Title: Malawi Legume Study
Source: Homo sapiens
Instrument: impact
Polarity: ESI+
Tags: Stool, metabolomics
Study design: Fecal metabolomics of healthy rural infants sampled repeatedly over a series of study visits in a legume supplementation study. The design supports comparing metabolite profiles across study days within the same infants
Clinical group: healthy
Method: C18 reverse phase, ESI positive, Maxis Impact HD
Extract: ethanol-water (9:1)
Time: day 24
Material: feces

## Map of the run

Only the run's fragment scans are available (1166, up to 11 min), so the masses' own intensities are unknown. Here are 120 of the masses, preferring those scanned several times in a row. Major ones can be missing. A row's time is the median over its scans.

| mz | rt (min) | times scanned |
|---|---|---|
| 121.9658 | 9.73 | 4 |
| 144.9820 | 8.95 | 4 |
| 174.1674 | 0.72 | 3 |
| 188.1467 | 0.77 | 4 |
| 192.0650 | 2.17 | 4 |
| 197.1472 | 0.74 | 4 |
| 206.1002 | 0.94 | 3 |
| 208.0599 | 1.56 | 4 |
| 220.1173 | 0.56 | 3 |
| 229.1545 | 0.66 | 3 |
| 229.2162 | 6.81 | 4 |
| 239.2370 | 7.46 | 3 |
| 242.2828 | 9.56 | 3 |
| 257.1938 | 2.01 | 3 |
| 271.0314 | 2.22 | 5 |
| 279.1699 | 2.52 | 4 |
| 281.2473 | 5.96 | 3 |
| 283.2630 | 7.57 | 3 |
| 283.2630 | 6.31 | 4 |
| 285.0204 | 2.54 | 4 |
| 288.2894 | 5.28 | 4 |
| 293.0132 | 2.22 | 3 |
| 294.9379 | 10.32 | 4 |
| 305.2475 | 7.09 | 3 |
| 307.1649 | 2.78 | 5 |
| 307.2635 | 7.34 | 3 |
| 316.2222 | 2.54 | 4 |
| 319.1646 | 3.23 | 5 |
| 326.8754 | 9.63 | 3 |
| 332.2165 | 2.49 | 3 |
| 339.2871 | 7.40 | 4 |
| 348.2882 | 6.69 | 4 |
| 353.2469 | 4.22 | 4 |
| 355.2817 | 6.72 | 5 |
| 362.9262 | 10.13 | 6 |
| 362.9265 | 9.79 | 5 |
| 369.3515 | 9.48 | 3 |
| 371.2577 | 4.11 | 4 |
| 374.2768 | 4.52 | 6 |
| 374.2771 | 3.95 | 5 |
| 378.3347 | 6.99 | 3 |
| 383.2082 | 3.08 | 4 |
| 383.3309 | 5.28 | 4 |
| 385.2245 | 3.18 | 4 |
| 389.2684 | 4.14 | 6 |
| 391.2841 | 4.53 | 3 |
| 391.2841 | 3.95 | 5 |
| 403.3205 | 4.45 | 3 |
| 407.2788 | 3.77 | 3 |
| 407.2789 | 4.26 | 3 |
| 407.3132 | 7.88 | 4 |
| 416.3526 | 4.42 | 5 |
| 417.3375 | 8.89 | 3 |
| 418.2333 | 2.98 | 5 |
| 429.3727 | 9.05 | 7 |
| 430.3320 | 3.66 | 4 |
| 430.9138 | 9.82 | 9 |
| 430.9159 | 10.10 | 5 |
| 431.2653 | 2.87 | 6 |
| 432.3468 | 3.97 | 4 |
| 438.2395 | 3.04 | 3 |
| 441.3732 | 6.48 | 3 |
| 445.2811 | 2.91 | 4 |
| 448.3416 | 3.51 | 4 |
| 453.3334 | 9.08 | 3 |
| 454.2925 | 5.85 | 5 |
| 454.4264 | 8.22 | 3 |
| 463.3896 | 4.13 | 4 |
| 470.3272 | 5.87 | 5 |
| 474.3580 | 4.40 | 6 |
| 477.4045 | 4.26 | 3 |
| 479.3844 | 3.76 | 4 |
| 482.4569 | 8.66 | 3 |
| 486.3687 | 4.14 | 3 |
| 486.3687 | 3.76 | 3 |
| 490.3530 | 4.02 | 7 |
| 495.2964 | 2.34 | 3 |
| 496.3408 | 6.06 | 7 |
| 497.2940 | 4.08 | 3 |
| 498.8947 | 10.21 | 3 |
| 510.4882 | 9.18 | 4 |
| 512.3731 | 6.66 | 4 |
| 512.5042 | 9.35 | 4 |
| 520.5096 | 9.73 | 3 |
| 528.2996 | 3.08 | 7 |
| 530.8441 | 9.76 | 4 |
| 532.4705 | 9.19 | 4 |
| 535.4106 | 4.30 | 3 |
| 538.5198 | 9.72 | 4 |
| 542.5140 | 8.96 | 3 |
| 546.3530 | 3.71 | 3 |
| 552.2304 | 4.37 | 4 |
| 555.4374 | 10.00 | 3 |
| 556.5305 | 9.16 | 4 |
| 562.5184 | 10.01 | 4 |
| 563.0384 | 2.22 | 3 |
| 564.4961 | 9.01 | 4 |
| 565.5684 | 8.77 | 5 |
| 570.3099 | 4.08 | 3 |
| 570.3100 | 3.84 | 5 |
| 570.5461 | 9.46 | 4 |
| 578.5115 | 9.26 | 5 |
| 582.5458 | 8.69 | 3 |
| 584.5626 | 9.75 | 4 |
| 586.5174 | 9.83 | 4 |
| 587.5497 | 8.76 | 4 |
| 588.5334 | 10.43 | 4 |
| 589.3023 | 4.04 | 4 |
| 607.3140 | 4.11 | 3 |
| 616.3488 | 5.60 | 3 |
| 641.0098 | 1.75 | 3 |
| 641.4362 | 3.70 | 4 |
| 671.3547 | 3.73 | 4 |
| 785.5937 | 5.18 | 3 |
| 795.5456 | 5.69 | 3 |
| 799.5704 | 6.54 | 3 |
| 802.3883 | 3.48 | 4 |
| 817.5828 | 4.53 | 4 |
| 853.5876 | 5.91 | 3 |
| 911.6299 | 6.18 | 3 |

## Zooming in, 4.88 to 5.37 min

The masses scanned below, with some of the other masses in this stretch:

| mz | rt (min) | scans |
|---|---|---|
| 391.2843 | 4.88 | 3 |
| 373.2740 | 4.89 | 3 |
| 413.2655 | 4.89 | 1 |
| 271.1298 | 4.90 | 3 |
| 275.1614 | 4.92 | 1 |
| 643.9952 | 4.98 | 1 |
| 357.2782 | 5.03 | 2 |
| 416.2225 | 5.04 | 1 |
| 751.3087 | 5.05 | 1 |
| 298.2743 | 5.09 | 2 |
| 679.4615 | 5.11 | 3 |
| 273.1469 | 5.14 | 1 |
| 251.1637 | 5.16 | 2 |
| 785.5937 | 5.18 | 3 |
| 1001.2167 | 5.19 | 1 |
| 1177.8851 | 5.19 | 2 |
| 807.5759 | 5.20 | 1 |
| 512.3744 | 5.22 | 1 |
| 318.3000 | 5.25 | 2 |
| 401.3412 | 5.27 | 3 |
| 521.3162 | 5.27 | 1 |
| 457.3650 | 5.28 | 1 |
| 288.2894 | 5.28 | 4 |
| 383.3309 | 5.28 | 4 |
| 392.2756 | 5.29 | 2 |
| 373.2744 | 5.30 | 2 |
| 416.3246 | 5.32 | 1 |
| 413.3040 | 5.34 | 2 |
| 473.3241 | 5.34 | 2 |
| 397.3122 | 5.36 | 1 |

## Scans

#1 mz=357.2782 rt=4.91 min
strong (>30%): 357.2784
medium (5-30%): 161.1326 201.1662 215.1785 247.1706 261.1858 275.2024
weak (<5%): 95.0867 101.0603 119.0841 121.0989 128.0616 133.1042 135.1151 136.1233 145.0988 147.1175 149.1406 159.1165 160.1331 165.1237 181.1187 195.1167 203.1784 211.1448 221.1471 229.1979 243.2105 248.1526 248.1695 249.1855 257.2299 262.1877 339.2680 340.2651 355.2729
Composition C24H37O2+; not identified further.

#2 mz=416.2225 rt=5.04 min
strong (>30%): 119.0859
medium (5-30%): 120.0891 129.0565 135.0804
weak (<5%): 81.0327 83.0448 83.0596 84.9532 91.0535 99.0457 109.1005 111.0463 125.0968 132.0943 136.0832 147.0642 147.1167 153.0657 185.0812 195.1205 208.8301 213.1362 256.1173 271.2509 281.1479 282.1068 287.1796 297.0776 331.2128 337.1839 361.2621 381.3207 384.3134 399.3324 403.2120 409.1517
Low-mass fragments fit 135.0804 C9H11O+, 119.0859 C9H11+.

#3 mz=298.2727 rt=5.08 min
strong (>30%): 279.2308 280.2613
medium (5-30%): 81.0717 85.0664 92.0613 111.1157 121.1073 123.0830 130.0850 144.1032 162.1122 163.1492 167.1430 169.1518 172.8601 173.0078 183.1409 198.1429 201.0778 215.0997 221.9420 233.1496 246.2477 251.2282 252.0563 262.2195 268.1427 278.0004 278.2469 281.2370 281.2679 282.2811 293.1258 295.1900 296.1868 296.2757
Composition C18H36NO2+; not identified further. This scan alone may not settle the call.

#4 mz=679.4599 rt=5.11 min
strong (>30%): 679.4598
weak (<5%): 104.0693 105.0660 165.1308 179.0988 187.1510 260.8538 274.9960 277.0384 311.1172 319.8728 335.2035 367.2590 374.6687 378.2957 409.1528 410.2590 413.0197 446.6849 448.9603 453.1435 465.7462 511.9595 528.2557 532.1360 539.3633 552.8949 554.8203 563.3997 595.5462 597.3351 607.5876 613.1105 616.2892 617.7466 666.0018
Best ion formula, uncertain: C33H68NaO12+. Another ion of the same compound would help confirm this.

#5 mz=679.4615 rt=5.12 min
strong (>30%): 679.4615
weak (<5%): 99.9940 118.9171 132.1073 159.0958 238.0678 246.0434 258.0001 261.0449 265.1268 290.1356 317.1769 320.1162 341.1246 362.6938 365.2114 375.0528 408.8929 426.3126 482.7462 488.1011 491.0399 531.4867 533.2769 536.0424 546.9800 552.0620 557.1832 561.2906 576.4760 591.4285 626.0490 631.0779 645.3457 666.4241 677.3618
Best ion formula, uncertain: C33H68NaO12+. Another ion of the same compound would help confirm this.

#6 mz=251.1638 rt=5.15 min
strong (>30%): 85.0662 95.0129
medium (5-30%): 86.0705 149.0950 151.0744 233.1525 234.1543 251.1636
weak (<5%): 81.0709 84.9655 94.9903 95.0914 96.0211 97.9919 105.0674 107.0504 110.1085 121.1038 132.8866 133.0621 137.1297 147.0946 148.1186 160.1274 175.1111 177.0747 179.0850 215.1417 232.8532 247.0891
Neutral losses: H2O to 233.1525. Low-mass fragments fit 95.0129 C5H3O2+.

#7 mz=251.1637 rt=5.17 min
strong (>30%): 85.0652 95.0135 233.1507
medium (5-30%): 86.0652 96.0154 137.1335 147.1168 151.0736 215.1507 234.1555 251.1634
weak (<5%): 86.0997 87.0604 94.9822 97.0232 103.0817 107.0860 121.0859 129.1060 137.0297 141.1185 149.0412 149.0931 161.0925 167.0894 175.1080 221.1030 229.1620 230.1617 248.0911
Best ion formula, uncertain: C15H23O3+.
Fragment ions:
- 85.0652 = C5H9O+
- 95.0135 = C5H3O2+
- 137.1335 = C10H17+
- 147.1168 = C11H15+
- 251.1634 = precursor
Possible structures for C15H22O3 [M+H]+ (probability):
- Ipomoeamarone, CC(C)CC(=O)CC1(C)CCC(c2ccoc2)O1, p=0.11
- Myoporone, CC(C)CC(=O)CC(C)CCC(=O)c1ccoc1, p=0.06
- other, p=0.83

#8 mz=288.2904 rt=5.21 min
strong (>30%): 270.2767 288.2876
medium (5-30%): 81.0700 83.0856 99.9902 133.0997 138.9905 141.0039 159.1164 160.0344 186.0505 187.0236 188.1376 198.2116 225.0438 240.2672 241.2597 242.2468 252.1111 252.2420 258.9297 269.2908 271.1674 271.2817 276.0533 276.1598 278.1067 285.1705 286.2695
Low-mass fragments fit 83.0856 C6H11+, 81.0700 C6H9+.

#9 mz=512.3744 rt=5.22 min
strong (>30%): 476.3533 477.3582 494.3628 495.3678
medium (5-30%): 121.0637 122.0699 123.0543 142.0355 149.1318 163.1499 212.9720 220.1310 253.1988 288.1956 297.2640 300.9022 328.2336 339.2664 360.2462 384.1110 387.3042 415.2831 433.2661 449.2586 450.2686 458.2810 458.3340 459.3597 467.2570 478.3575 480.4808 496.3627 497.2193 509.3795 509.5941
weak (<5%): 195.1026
C32H50NO4+; most likely C32H49NO4 as [M+H]+. No structure assigned.
Fragment ions:
- 149.1318 = C11H17+
- 195.1026 = C11H15O3+
- 288.1956 = C18H26NO2+
- 387.3042 = C29H39+
- 415.2831 = C26H39O4+ (C6H11N lost)
- 476.3533 = C32H46NO2+ (2 H2O lost)
- 494.3628 = C32H48NO3+ (H2O lost)

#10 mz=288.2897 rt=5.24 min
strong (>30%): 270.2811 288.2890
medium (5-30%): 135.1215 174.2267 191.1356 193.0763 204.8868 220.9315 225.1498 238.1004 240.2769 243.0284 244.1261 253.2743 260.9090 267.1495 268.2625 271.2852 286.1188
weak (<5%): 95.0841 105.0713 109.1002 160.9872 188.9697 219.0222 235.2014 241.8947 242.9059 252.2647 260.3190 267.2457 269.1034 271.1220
Best ion formula, uncertain: C17H38NO2+.

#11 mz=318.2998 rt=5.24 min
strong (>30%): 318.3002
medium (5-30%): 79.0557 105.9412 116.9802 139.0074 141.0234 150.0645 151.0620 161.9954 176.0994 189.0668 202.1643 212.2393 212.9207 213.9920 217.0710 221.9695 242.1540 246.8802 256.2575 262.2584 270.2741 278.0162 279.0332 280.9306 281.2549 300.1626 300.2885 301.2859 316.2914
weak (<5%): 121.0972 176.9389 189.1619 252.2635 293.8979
Best ion formula, uncertain: C18H40NO3+.

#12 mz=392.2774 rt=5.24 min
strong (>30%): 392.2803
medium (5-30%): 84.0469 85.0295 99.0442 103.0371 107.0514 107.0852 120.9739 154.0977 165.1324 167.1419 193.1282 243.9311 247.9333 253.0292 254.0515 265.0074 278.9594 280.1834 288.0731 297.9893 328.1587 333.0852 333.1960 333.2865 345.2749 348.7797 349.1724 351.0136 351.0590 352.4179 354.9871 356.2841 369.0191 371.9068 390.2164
Low-mass fragments fit 154.0977 C7H12N3O+, 107.0852 C8H11+, 99.0442 C5H7O2+.

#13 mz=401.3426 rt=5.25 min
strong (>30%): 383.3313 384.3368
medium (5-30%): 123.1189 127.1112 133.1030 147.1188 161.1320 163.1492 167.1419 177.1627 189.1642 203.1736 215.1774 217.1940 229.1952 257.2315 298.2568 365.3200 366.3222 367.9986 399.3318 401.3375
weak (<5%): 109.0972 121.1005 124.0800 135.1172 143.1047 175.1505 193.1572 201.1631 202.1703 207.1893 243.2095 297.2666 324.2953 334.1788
Composition C27H45O2+; not identified further. This scan alone may not settle the call.
Fragment ions:
- 121.1005 = C9H13+
- 127.1112 = C8H15O+
- 135.1172 = C10H15+
- 161.1320 = C12H17+
- 163.1492 = C12H19+
- 189.1642 = C14H21+
- 201.1631 = C15H21+
- 229.1952 = C17H25+
- 365.3200 = C27H41+ (2 H2O lost)
- 383.3313 = C27H43O+ (H2O lost)
Possible structures for C27H44O2 [M+H]+ (probability):
- alfacalcidol, C=C1C(=CC=C2CCCC3(C)C2CCC3C(C)CCCC(C)C)CC(O)CC1O, p=0.22
- 3beta-hydroxy-5-cholesten-26-al, CC(C=O)CCCC(C)C1CCC2C3CC=C4CC(O)CCC4(C)C3CCC12C, p=0.14
- cholesta-5,7-dien-3beta,25-diol, CC(CCCC(C)(C)O)C1CCC2C3=CC=C4CC(O)CCC4(C)C3CCC21C, p=0.13
- 25-epoxycholesterol, CC(CCC1OC1(C)C)C1CCC2C3CC=C4CC(O)CCC4(C)C3CCC12C, p=0.10
- other, p=0.41

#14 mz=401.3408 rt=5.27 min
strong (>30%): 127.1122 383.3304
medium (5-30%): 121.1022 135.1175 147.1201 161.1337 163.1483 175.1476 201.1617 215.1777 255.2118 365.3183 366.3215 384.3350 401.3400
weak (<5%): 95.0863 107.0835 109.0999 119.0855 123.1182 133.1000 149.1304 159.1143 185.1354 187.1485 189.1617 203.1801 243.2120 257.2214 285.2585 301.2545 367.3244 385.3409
C27H45O2+; most likely C27H44O2 as [M+H]+. No structure assigned. This scan alone may not settle the call.
Fragment ions:
- 121.1022 = C9H13+
- 127.1122 = C8H15O+
- 135.1175 = C10H15+
- 163.1483 = C12H19+
- 175.1476 = C13H19+
- 255.2118 = C19H27+
- 383.3304 = C27H43O+ (H2O lost)
- 401.3400 = precursor
Possible structures (probability):
- alfacalcidol, C=C1C(=CC=C2CCCC3(C)C2CCC3C(C)CCCC(C)C)CC(O)CC1O as [M+H]+, p=0.31
- 7alpha,25-dihydroxycholesterol, CC(CCCC(C)(C)O)C1CCC2C3C(O)C=C4CC(O)CCC4(C)C3CCC12C as [M+H-H2O]+, p=0.09
- 3beta-hydroxy-5-cholesten-26-al, CC(C=O)CCCC(C)C1CCC2C3CC=C4CC(O)CCC4(C)C3CCC12C as [M+H]+, p=0.07
- 25-epoxycholesterol, CC(CCC1OC1(C)C)C1CCC2C3CC=C4CC(O)CCC4(C)C3CCC12C as [M+H]+, p=0.07
- other, p=0.46

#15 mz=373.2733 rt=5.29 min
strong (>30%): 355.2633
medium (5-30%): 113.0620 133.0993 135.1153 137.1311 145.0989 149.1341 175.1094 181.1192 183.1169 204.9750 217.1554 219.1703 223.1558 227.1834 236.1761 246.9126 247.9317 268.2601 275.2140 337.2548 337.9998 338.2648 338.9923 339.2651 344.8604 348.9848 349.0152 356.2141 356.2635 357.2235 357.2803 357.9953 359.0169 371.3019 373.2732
Composition C24H37O3+; not identified further.

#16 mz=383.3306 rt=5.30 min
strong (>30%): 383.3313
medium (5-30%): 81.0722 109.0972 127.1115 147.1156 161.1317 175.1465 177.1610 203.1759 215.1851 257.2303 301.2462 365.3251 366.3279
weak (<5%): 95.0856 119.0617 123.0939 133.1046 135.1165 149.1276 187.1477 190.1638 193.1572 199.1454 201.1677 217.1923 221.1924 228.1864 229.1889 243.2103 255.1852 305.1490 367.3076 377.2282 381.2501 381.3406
Composition C27H43O+; not identified further.

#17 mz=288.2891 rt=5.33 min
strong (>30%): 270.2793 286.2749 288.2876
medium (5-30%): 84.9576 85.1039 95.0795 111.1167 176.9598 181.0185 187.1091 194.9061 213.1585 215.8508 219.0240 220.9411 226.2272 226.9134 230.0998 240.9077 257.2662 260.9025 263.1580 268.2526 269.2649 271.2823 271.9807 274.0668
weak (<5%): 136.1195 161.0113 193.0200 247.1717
Neutral losses: H2O to 270.2793. Ranked ion formulas (unconfirmed): C17H38NO2+, score 0.53. If right, neutral C17H37NO2, [M+H]+. If C17H38NO2+: peaks explained: 270.2793 C17H36NO+, 111.1167 C8H15+.

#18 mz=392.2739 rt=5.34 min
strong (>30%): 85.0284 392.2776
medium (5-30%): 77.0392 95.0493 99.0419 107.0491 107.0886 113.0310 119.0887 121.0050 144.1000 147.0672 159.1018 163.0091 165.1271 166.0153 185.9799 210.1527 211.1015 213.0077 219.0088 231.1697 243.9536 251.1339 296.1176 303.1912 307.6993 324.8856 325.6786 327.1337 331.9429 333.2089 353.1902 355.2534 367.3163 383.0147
Low-mass fragments fit 159.1018 C8H15O3+, 107.0491 C7H7O+, 95.0493 C6H7O+, 85.0284 C4H5O2+, 77.0392 C6H5+.

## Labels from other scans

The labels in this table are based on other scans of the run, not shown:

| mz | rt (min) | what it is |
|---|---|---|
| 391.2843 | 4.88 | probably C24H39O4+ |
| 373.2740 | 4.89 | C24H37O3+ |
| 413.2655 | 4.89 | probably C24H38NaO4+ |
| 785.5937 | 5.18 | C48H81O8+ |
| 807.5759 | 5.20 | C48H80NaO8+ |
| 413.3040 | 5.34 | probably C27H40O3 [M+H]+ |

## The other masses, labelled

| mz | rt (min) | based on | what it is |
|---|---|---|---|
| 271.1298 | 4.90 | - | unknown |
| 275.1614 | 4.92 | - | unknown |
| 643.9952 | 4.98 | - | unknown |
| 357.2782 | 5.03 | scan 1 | probably C24H37O2+ |
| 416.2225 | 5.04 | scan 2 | unknown |
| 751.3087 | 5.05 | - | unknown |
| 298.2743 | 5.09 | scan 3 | probably C18H36NO2+ |
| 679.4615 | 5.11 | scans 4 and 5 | tentatively C33H68NaO12+ |
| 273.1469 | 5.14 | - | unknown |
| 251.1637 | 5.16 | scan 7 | tentatively C15H23O3+ |
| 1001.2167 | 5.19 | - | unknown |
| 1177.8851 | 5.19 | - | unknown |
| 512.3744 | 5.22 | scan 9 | probably C32H49NO4 [M+H]+ |
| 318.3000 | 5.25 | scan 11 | tentatively C18H40NO3+ |
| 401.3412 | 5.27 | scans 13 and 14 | probably C27H44O2 [M+H]+ |
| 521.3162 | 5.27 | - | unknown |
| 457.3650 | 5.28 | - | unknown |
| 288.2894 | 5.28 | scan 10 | tentatively C17H38NO2+ |
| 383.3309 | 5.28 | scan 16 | probably C27H43O+ |
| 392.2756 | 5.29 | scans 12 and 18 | unknown |
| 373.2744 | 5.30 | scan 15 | probably C24H37O3+ |
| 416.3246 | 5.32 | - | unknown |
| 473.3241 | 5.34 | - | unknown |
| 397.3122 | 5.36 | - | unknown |